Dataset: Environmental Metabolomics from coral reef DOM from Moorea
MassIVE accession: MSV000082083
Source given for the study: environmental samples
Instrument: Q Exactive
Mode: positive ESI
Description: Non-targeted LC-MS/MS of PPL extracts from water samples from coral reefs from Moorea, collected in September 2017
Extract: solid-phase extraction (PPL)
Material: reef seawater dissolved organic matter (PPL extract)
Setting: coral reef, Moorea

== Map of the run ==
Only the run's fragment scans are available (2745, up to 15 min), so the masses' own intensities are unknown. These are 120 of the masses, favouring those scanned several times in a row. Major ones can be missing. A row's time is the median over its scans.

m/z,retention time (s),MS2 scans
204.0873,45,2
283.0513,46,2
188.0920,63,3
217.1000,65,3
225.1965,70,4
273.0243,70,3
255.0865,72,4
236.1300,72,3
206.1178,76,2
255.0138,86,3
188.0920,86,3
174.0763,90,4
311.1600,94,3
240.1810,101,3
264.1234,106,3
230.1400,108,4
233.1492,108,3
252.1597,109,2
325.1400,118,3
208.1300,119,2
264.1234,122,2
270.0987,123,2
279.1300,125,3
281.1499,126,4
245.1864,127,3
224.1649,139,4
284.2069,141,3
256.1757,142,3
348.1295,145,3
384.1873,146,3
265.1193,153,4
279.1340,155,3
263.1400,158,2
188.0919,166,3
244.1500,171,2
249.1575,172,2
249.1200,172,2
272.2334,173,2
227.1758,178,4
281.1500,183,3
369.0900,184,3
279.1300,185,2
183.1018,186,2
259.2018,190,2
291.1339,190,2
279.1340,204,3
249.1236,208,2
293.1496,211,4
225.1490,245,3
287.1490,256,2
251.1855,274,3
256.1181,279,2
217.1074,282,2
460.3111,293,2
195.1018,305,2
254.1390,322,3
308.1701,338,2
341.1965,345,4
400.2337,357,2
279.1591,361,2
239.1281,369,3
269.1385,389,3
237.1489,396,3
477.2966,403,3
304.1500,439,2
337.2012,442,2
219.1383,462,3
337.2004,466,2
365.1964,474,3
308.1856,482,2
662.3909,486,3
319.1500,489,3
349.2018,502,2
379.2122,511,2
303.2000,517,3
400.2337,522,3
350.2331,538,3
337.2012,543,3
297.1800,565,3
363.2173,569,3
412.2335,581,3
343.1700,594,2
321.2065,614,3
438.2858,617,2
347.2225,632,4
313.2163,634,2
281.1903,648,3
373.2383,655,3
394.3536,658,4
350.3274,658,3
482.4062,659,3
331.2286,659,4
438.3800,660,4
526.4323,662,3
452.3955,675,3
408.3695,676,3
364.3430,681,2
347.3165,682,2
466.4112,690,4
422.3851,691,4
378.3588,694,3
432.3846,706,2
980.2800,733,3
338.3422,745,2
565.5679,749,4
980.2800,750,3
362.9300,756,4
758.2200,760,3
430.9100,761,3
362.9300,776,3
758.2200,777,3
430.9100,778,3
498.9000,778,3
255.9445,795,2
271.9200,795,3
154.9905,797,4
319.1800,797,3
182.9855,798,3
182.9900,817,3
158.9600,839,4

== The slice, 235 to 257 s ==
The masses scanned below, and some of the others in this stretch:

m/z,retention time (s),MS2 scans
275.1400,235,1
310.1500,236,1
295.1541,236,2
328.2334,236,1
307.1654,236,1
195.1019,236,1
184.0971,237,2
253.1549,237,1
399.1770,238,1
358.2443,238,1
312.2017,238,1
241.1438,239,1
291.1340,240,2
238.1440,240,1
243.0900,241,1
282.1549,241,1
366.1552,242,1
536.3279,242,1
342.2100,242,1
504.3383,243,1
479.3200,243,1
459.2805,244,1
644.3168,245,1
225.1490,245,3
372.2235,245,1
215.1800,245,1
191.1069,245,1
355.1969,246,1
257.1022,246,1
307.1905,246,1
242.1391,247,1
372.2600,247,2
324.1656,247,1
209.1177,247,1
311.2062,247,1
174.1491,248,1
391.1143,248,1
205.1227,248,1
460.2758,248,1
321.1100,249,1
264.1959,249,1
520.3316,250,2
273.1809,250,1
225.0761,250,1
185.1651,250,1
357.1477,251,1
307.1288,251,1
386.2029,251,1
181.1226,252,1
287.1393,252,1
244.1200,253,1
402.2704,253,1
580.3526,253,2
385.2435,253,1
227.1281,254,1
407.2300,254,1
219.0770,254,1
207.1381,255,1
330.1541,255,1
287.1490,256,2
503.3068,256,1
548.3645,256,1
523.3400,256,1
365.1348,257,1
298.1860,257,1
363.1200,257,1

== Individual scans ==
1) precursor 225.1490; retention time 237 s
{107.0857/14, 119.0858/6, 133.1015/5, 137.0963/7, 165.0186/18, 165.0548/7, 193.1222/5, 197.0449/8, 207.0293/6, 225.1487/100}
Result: C13H21O3+; most likely C13H20O3 as [M+H]+. No structure assigned. Confidence 0.83.
Peaks:
m/z 225.1487 C13H21O3+ (precursor)
m/z 193.1222 C12H17O2+
m/z 137.0963 C9H13O+
m/z 133.1015 C10H13+
m/z 119.0858 C9H11+
m/z 107.0857 C8H11+

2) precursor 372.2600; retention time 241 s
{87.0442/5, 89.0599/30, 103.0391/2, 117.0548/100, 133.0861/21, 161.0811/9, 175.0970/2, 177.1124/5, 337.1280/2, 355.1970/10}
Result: C16H38NO8+; most likely C16H34O8 as [M+NH4]+. No structure assigned. Confidence 0.89.
Peaks:
m/z 177.1124 C8H17O4+
m/z 161.0811 C7H13O4+
m/z 133.0861 C6H13O3+
m/z 117.0548 C5H9O3+
m/z 89.0599 C4H9O2+
m/z 87.0442 C4H7O2+

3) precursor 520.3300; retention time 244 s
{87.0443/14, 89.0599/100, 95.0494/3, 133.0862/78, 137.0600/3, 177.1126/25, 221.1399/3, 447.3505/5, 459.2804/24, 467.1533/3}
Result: Formula candidates: C26H50NO7S+, score 0.10. Small ions: 133.0862 C6H13O3+, 89.0599 C4H9O2+, 87.0443 C4H7O2+. Often a marker: 133.0862 (polyethylene glycol unit), 89.0599 (polyethylene glycol unit); isomers are possible.

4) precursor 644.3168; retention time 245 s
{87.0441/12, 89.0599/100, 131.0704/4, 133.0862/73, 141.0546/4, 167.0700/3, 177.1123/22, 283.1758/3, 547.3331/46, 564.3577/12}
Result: Tentatively O=S(=O)(O)OCCOCCOCCOCCOCCOCCOCCOCCOCCOCCOCCOCCO (C24H50O16S, [M+NH4]+). Confidence 0.64.
Chance of each structure for C24H50O16S [M+NH4]+:
O=S(=O)(O)OCCOCCOCCOCCOCCOCCOCCOCCOCCOCCOCCOCCO (64%)
none of these (36%)
Peaks:
m/z 547.3331 C24H51O13+
m/z 177.1123 C8H17O4+
m/z 133.0862 C6H13O3+
m/z 131.0704 C6H11O3+
m/z 89.0599 C4H9O2+
m/z 87.0441 C4H7O2+

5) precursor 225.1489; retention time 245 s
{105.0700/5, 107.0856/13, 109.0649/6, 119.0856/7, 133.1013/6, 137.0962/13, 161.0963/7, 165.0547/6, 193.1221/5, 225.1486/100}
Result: C13H21O3+; most likely C13H20O3 as [M+H]+. No structure assigned. Confidence 0.86.
Peaks:
m/z 225.1486 C13H21O3+ (precursor)
m/z 193.1221 C12H17O2+
m/z 161.0963 C11H13O+
m/z 137.0962 C9H13O+
m/z 133.1013 C10H13+
m/z 119.0856 C9H11+
m/z 109.0649 C7H9O+
m/z 107.0856 C8H11+
m/z 105.0700 C8H9+

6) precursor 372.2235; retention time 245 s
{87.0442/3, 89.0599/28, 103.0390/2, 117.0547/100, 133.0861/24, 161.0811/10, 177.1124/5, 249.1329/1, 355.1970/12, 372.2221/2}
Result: Likely COC(=O)COCCOCCOCCOCCOCCOCCO (C15H30O9, [M+NH4]+). Confidence 0.73. Class: Carboxylic acids and derivatives.
Chance of each structure for C15H30O9 [M+NH4]+:
COC(=O)COCCOCCOCCOCCOCCOCCO (73%)
O=C(O)CCOCCOCCOCCOCCOCCOCCO (5%)
none of these (22%)
Peaks:
m/z 372.2221 C15H34NO9+ (precursor)
m/z 355.1970 C15H31O9+
m/z 177.1124 C8H17O4+
m/z 161.0811 C7H13O4+
m/z 133.0861 C6H13O3+
m/z 117.0547 C5H9O3+
m/z 89.0599 C4H9O2+

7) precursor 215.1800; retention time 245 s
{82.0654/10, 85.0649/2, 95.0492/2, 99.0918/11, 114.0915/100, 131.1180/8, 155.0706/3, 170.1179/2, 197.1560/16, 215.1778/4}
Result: Best ion formula, uncertain: C16H23+. May be an in-source fragment. Some main peaks are unassigned, so the spectrum may be mixed.

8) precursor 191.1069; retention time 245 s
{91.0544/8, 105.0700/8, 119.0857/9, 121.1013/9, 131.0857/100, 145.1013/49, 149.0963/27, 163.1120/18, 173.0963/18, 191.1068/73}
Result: The ion is C12H15O2+. May be an in-source fragment. Confidence 1.00.
Peaks:
m/z 191.1068 C12H15O2+ (precursor)
m/z 173.0963 C12H13O+
m/z 163.1120 C11H15O+
m/z 149.0963 C10H13O+
m/z 121.1013 C9H13+
m/z 119.0857 C9H11+
m/z 105.0700 C8H9+
m/z 91.0544 C7H7+

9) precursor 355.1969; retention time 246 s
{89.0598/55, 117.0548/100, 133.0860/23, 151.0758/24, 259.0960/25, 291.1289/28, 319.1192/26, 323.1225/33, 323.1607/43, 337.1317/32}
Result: Comes out with scan 6, and the two masses fit one molecule, C15H30O9, as [M+NH4]+ there and [M+H]+ here. That would make the ion C15H31O9+.

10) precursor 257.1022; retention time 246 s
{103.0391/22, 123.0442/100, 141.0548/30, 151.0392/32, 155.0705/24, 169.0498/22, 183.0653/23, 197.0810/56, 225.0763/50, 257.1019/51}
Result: The ion is C12H17O6+. Confidence 0.99.
Peaks:
m/z 257.1019 C12H17O6+ (precursor)
m/z 225.0763 C11H13O5+
m/z 197.0810 C10H13O4+
m/z 183.0653 C9H11O4+
m/z 169.0498 C8H9O4+
m/z 155.0705 C8H11O3+
m/z 151.0392 C8H7O3+
m/z 141.0548 C7H9O3+
m/z 123.0442 C7H7O2+
m/z 103.0391 C4H7O3+

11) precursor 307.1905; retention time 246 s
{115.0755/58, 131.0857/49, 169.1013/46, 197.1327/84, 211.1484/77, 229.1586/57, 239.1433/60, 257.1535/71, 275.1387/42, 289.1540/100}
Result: The ion is C18H27O4+. Confidence 0.93.
Peaks:
m/z 257.1535 C17H21O2+
m/z 239.1433 C17H19O+
m/z 229.1586 C16H21O+
m/z 211.1484 C16H19+
m/z 197.1327 C15H17+
m/z 115.0755 C6H11O2+

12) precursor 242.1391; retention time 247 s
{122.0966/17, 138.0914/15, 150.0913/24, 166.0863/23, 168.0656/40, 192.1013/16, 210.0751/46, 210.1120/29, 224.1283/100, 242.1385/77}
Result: C12H20NO4+; most likely C12H19NO4 as [M+H]+. No structure assigned. Confidence 0.87.
Peaks:
m/z 242.1385 C12H20NO4+ (precursor)
m/z 224.1283 C12H18NO3+
m/z 210.1120 C11H16NO3+
m/z 192.1013 C11H14NO2+
m/z 168.0656 C8H10NO3+
m/z 166.0863 C9H12NO2+
m/z 150.0913 C9H12NO+
m/z 138.0914 C8H12NO+
m/z 122.0966 C8H12N+

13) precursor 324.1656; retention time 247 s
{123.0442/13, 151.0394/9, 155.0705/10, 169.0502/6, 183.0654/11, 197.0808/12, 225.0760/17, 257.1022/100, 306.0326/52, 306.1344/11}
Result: C13H26NO8+; most likely C13H22O8 as [M+NH4]+. No structure assigned. A better scan would help confirm this. Confidence 0.89.
Peaks:
m/z 257.1022 C12H17O6+
m/z 225.0760 C11H13O5+
m/z 197.0808 C10H13O4+
m/z 169.0502 C8H9O4+
m/z 155.0705 C8H11O3+
m/z 151.0394 C8H7O3+
m/z 123.0442 C7H7O2+

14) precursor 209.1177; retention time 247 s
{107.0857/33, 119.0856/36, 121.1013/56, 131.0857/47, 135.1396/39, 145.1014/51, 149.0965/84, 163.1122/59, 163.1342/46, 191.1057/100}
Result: The ion is C12H17O3+. May be an in-source fragment. Confidence 1.00.
Peaks:
m/z 163.1122 C11H15O+
m/z 149.0965 C10H13O+
m/z 121.1013 C9H13+
m/z 119.0856 C9H11+
m/z 107.0857 C8H11+

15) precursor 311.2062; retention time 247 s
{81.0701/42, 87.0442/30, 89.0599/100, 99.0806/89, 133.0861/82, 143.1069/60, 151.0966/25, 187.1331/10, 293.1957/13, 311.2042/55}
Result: Formula candidates: C14H31O7+, score 0.72. The first would be C14H30O7 as [M+H]+. If C14H31O7+: assigned product ions: 293.1957 C14H29O6+, 151.0966 C6H15O4+, 143.1069 C8H15O2+, 133.0861 C6H13O3+, 99.0806 C6H11O+, 89.0599 C4H9O2+, 87.0442 C4H7O2+, 81.0701 C6H9+. Losses from the precursor: H2O to 293.1957.

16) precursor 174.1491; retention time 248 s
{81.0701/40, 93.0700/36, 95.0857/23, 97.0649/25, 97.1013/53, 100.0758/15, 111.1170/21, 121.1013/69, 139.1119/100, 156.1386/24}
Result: The ion is C9H20NO2+. Confidence 1.00. Class: Fatty Acyls.
Peaks:
m/z 156.1386 C9H18NO+
m/z 139.1119 C9H15O+
m/z 121.1013 C9H13+
m/z 111.1170 C8H15+
m/z 100.0758 C5H10NO+
m/z 97.1013 C7H13+
m/z 97.0649 C6H9O+
m/z 95.0857 C7H11+
m/z 93.0700 C7H9+
m/z 81.0701 C6H9+

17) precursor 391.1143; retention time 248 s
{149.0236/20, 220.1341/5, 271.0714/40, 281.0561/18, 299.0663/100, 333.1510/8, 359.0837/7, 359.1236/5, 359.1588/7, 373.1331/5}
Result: C18H19N2O8+; most likely C18H18N2O8 as [M+H]+. No structure assigned. Confidence 0.89.
Peaks:
m/z 299.0663 C15H11N2O5+
m/z 281.0561 C15H9N2O4+
m/z 271.0714 C14H11N2O4+
m/z 149.0236 C8H5O3+

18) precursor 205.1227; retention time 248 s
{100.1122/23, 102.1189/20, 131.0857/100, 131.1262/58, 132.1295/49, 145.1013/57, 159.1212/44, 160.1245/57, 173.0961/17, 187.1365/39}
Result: The ion is C13H17O2+. Confidence 1.00.
Peaks:
m/z 173.0961 C12H13O+
m/z 160.1245 C12H16+•

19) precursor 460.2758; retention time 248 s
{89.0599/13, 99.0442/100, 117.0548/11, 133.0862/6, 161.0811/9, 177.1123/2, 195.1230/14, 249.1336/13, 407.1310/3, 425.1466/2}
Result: C19H42NO11+; most likely C19H38O11 as [M+NH4]+. No structure assigned. Confidence 0.96.
Chance of each structure for C19H38O11 [M+NH4]+:
O=C(O)CCOCCOCCOCCOCCOCCOCCOCCOCCO (20%)
O=C(CCOCCOCCOCCOCCO)OCCOCCOCCOCCO (in silico) (15%)
none of these (65%)
Peaks:
m/z 249.1336 C11H21O6+
m/z 195.1230 C8H19O5+
m/z 161.0811 C7H13O4+
m/z 133.0862 C6H13O3+
m/z 117.0548 C5H9O3+
m/z 99.0442 C5H7O2+
m/z 89.0599 C4H9O2+

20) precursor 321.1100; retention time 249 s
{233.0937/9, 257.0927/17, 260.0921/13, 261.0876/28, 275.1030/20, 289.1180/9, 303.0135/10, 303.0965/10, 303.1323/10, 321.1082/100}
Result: The ion is C15H17N2O6+. Confidence 0.98.
Peaks:
m/z 321.1082 C15H17N2O6+ (precursor)
m/z 275.1030 C14H15N2O4+
m/z 261.0876 C13H13N2O4+
m/z 260.0921 C14H14NO4+
m/z 257.0927 C14H13N2O3+

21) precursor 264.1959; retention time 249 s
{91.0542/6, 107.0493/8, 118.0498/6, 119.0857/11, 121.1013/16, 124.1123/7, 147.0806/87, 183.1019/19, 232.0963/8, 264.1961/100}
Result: The ion is C16H26NO2+. Confidence 0.96.
Peaks:
m/z 264.1961 C16H26NO2+ (precursor)
m/z 147.0806 C10H11O+
m/z 124.1123 C8H14N+
m/z 121.1013 C9H13+
m/z 119.0857 C9H11+
m/z 107.0493 C7H7O+
m/z 91.0542 C7H7+

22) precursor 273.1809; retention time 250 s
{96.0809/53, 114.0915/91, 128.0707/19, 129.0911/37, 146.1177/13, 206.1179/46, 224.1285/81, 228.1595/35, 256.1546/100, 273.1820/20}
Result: C13H25N2O4+; most likely C13H24N2O4 as [M+H]+. No structure assigned. Confidence 0.95. Class: Fatty Acyls.
Chance of each structure for C13H24N2O4 [M+H]+:
COC(=O)CCCCCNC(=O)CCCCC(N)=O (in silico) (19%)
none of these (81%)
Peaks:
m/z 273.1820 C13H25N2O4+ (precursor)
m/z 256.1546 C13H22NO4+
m/z 228.1595 C12H22NO3+
m/z 224.1285 C12H18NO3+
m/z 206.1179 C12H16NO2+
m/z 146.1177 C7H16NO2+
m/z 129.0911 C7H13O2+
m/z 128.0707 C6H10NO2+
m/z 114.0915 C6H12NO+
m/z 96.0809 C6H10N+

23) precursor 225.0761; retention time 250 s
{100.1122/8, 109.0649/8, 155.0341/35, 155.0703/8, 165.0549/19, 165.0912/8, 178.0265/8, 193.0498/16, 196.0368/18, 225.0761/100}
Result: The ion is C11H13O5+. Confidence 1.00.
Peaks:
m/z 225.0761 C11H13O5+ (precursor)
m/z 196.0368 C9H8O5+•
m/z 193.0498 C10H9O4+
m/z 178.0265 C9H6O4+•
m/z 165.0549 C9H9O3+
m/z 155.0703 C8H11O3+
m/z 155.0341 C7H7O4+
m/z 109.0649 C7H9O+

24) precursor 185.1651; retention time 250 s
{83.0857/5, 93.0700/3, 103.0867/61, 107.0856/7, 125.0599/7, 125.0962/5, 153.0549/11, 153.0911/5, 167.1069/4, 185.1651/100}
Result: The ion is C10H21N2O+. Confidence 0.91.
Peaks:
m/z 185.1651 C10H21N2O+ (precursor)
m/z 125.0962 C8H13O+
m/z 107.0856 C8H11+
m/z 103.0867 C4H11N2O+
m/z 93.0700 C7H9+
m/z 83.0857 C6H11+

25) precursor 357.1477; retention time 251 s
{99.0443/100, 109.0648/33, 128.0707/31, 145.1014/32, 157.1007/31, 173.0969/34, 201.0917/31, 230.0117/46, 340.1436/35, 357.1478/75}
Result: Small ions: 128.0707 C6H10NO2+, 109.0648 C7H9O+, 99.0443 C5H7O2+.

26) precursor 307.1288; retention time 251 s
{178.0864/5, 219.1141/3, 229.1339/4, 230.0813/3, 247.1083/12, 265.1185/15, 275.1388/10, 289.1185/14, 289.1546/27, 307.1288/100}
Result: Best ion formula, uncertain: C15H19N2O5+. Confidence 0.75.
Peaks:
m/z 307.1288 C15H19N2O5+ (precursor)
m/z 289.1185 C15H17N2O4+
m/z 265.1185 C13H17N2O4+
m/z 247.1083 C13H15N2O3+
m/z 230.0813 C13H12NO3+
m/z 229.1339 C14H17N2O+
m/z 178.0864 C10H12NO2+

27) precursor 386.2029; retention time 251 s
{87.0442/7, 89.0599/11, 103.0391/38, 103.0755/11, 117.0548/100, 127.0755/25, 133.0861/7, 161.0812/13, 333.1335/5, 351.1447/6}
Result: Best ion formula, uncertain: C15H32NO10+. Confidence 0.64.
Peaks:
m/z 161.0812 C7H13O4+
m/z 133.0861 C6H13O3+
m/z 127.0755 C7H11O2+
m/z 117.0548 C5H9O3+
m/z 103.0755 C5H11O2+
m/z 103.0391 C4H7O3+
m/z 89.0599 C4H9O2+
m/z 87.0442 C4H7O2+

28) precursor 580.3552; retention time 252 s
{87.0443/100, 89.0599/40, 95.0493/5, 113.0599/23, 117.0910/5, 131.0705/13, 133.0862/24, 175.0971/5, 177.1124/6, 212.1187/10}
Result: Best ion formula, uncertain: C24H54NO14+. Confidence 0.66. Class: Organooxygen compounds.
Chance of each structure for C24H50O14 [M+NH4]+:
OCCOCCOCCOCCOCCOCCOCCOCCOCCOCCOCCOCCOO (20%)
OCCOCCOCCOCCOCCOCCOOCCOCCOCCOCCOCCOCCO (4%)
none of these (76%)
Peaks:
m/z 177.1124 C8H17O4+
m/z 175.0971 C8H15O4+
m/z 133.0862 C6H13O3+
m/z 131.0705 C6H11O3+
m/z 117.0910 C6H13O2+
m/z 113.0599 C6H9O2+
m/z 95.0493 C6H7O+
m/z 89.0599 C4H9O2+
m/z 87.0443 C4H7O2+

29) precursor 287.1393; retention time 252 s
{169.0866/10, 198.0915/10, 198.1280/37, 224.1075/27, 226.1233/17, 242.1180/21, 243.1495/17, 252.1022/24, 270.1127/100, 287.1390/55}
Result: C16H19N2O3+; most likely C16H18N2O3 as [M+H]+. No structure assigned. Confidence 0.90.
Peaks:
m/z 287.1390 C16H19N2O3+ (precursor)
m/z 270.1127 C16H16NO3+
m/z 252.1022 C16H14NO2+
m/z 243.1495 C15H19N2O+
m/z 242.1180 C15H16NO2+
m/z 226.1233 C15H16NO+
m/z 224.1075 C15H14NO+
m/z 198.1280 C14H16N+
m/z 198.0915 C13H12NO+
m/z 169.0866 C9H13O3+

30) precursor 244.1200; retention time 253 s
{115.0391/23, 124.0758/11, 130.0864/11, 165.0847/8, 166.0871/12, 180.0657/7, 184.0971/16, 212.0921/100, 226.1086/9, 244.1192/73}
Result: C11H18NO5+; most likely C11H17NO5 as [M+H]+. No structure assigned. Confidence 0.80.
Peaks:
m/z 244.1192 C11H18NO5+ (precursor)
m/z 226.1086 C11H16NO4+
m/z 212.0921 C10H14NO4+
m/z 184.0971 C9H14NO3+
m/z 180.0657 C9H10NO3+
m/z 166.0871 C9H12NO2+
m/z 130.0864 C6H12NO2+
m/z 124.0758 C7H10NO+
m/z 115.0391 C5H7O3+

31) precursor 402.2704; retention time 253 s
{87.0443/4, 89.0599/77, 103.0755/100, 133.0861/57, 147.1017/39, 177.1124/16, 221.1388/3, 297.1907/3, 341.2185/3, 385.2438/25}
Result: Likely COCCOCCOCCOCCOCCOCCOCCOCCO (C17H36O9, [M+NH4]+). Confidence 0.77. Class: Organooxygen compounds.
Chance of each structure for C17H36O9 [M+NH4]+:
COCCOCCOCCOCCOCCOCCOCCOCCO (77%)
none of these (23%)
Peaks:
m/z 385.2438 C17H37O9+
m/z 177.1124 C8H17O4+
m/z 147.1017 C7H15O3+
m/z 133.0861 C6H13O3+
m/z 103.0755 C5H11O2+
m/z 89.0599 C4H9O2+

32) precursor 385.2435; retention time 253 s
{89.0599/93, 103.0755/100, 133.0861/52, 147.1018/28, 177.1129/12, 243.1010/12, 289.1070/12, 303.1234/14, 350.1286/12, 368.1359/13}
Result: Appears at about the same time as scan 31, and together they fit one molecule, C17H36O9, as [M+NH4]+ there and [M+H]+ here. Tentatively COCCOCCOCCOCCOCCOCCOCCOCCO (C17H36O9, [M+H]+). Confidence 0.69.
Chance of each structure for C17H36O9 [M+H]+:
COCCOCCOCCOCCOCCOCCOCCOCCO (69%)
none of these (31%)
Peaks:
m/z 177.1129 C8H17O4+
m/z 147.1018 C7H15O3+
m/z 133.0861 C6H13O3+
m/z 103.0755 C5H11O2+
m/z 89.0599 C4H9O2+

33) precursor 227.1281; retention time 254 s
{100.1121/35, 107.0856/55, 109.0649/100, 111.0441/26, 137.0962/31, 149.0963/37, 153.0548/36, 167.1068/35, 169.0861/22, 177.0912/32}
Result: C12H19O4+; most likely C12H18O4 as [M+H]+. No structure assigned. Confidence 0.92.
Peaks:
m/z 177.0912 C11H13O2+
m/z 169.0861 C9H13O3+
m/z 167.1068 C10H15O2+
m/z 153.0548 C8H9O3+
m/z 149.0963 C10H13O+
m/z 137.0962 C9H13O+
m/z 111.0441 C6H7O2+
m/z 109.0649 C7H9O+
m/z 107.0856 C8H11+

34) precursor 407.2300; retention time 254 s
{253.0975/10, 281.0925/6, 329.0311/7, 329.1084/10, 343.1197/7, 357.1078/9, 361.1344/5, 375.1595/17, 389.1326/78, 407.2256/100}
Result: No annotation.

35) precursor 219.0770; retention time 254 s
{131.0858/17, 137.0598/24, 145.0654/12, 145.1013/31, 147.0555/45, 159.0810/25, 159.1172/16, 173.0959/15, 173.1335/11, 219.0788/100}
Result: Small ions: 137.0598 C8H9O2+.

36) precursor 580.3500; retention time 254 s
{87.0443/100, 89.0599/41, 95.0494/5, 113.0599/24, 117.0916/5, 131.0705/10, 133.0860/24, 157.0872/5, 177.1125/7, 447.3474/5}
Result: Small ions: 133.0860 C6H13O3+, 131.0705 C6H11O3+, 113.0599 C6H9O2+, 95.0494 C6H7O+, 89.0599 C4H9O2+, 87.0443 C4H7O2+. Often a marker: 133.0860 (polyethylene glycol unit), 89.0599 (polyethylene glycol unit); isomers are possible.

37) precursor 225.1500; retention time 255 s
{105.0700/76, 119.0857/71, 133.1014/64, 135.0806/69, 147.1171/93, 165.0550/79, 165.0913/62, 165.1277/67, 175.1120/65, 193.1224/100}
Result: Losses from the precursor: C2H4O2 to 165.1277. Small ions: 165.1277 C11H17O+, 165.0913 C10H13O2+, 147.1171 C11H15+, 135.0806 C9H11O+, 133.1014 C10H13+, 119.0857 C9H11+, 105.0700 C8H9+.

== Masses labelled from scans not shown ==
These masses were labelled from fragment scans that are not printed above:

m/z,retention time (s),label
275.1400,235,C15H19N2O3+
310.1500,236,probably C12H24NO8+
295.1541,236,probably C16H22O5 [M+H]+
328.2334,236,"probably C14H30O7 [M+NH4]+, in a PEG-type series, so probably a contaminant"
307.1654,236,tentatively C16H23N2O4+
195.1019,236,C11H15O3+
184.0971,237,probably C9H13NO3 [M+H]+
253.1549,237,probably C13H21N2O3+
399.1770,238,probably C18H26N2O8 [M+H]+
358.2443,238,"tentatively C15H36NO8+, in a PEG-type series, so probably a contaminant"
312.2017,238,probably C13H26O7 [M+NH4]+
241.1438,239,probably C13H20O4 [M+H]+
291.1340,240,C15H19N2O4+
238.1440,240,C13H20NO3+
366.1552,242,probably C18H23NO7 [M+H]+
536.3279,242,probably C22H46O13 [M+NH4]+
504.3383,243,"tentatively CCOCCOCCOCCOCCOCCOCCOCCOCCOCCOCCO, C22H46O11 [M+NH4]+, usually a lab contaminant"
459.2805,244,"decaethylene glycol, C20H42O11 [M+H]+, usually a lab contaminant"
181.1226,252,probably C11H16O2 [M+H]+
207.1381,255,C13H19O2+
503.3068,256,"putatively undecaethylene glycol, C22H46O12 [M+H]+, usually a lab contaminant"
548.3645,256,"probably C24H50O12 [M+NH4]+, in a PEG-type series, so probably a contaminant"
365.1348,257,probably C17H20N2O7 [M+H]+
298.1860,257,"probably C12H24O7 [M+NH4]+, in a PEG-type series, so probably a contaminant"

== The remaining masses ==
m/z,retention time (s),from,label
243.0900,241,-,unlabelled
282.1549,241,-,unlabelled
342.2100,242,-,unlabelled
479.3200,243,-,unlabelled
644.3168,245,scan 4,"tentatively O=S(=O)(O)OCCOCCOCCOCCOCCOCCOCCOCCOCCOCCOCCOCCO, C24H50O16S [M+NH4]+, usually a lab contaminant"
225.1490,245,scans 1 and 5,probably C13H20O3 [M+H]+
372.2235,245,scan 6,"likely COC(=O)COCCOCCOCCOCCOCCOCCO, C15H30O9 [M+NH4]+, usually a lab contaminant"
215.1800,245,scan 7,tentatively C16H23+ (the spectrum may be mixed)
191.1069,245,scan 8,C12H15O2+
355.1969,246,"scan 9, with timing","probably [M+H]+ of the molecule that gives 372.2235 (likely COC(=O)COCCOCCOCCOCCOCCOCCO), usually a lab contaminant"
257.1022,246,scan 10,C12H17O6+
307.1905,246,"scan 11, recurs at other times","C18H27O4+ (perhaps background, or a peak's tail)"
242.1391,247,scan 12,probably C12H19NO4 [M+H]+
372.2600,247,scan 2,"probably C16H34O8 [M+NH4]+, in a PEG-type series, so probably a contaminant"
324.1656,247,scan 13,probably C13H22O8 [M+NH4]+
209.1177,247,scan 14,C12H17O3+
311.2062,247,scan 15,unlabelled
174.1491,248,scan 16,C9H20NO2+
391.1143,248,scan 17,probably C18H18N2O8 [M+H]+
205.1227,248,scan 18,C13H17O2+
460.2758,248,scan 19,"probably C19H38O11 [M+NH4]+, in a PEG-type series, so probably a contaminant"
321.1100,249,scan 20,C15H17N2O6+
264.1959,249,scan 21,C16H26NO2+
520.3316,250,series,"likely a PEG-type polymer or detergent, in a series 44.026 Da apart in neutral mass"
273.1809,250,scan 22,probably C13H24N2O4 [M+H]+
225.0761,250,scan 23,C11H13O5+
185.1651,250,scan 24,C10H21N2O+
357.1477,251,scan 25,unlabelled
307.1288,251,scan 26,tentatively C15H19N2O5+
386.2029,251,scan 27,tentatively C15H32NO10+
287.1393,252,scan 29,probably C16H18N2O3 [M+H]+
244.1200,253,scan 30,probably C11H17NO5 [M+H]+
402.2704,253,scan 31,"likely COCCOCCOCCOCCOCCOCCOCCOCCO, C17H36O9 [M+NH4]+, usually a lab contaminant"
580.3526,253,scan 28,tentatively C24H54NO14+
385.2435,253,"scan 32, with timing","probably [M+H]+ of the molecule that gives 402.2704 (likely COCCOCCOCCOCCOCCOCCOCCOCCO), usually a lab contaminant"
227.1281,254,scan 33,probably C12H18O4 [M+H]+
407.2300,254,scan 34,unlabelled
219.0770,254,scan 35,unlabelled
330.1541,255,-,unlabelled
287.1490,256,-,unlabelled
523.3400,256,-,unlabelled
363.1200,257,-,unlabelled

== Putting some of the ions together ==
- At 245 s, 2 masses probably come from one molecule, likely COC(=O)COCCOCCOCCOCCOCCOCCO (C15H30O9), usually a lab contaminant: 372.2235 [M+NH4]+ and 355.1969 [M+H]+.
- At 253 s, 2 masses probably come from one molecule, likely COCCOCCOCCOCCOCCOCCOCCOCCO (C17H36O9), usually a lab contaminant: 402.2704 [M+NH4]+ and 385.2435 [M+H]+.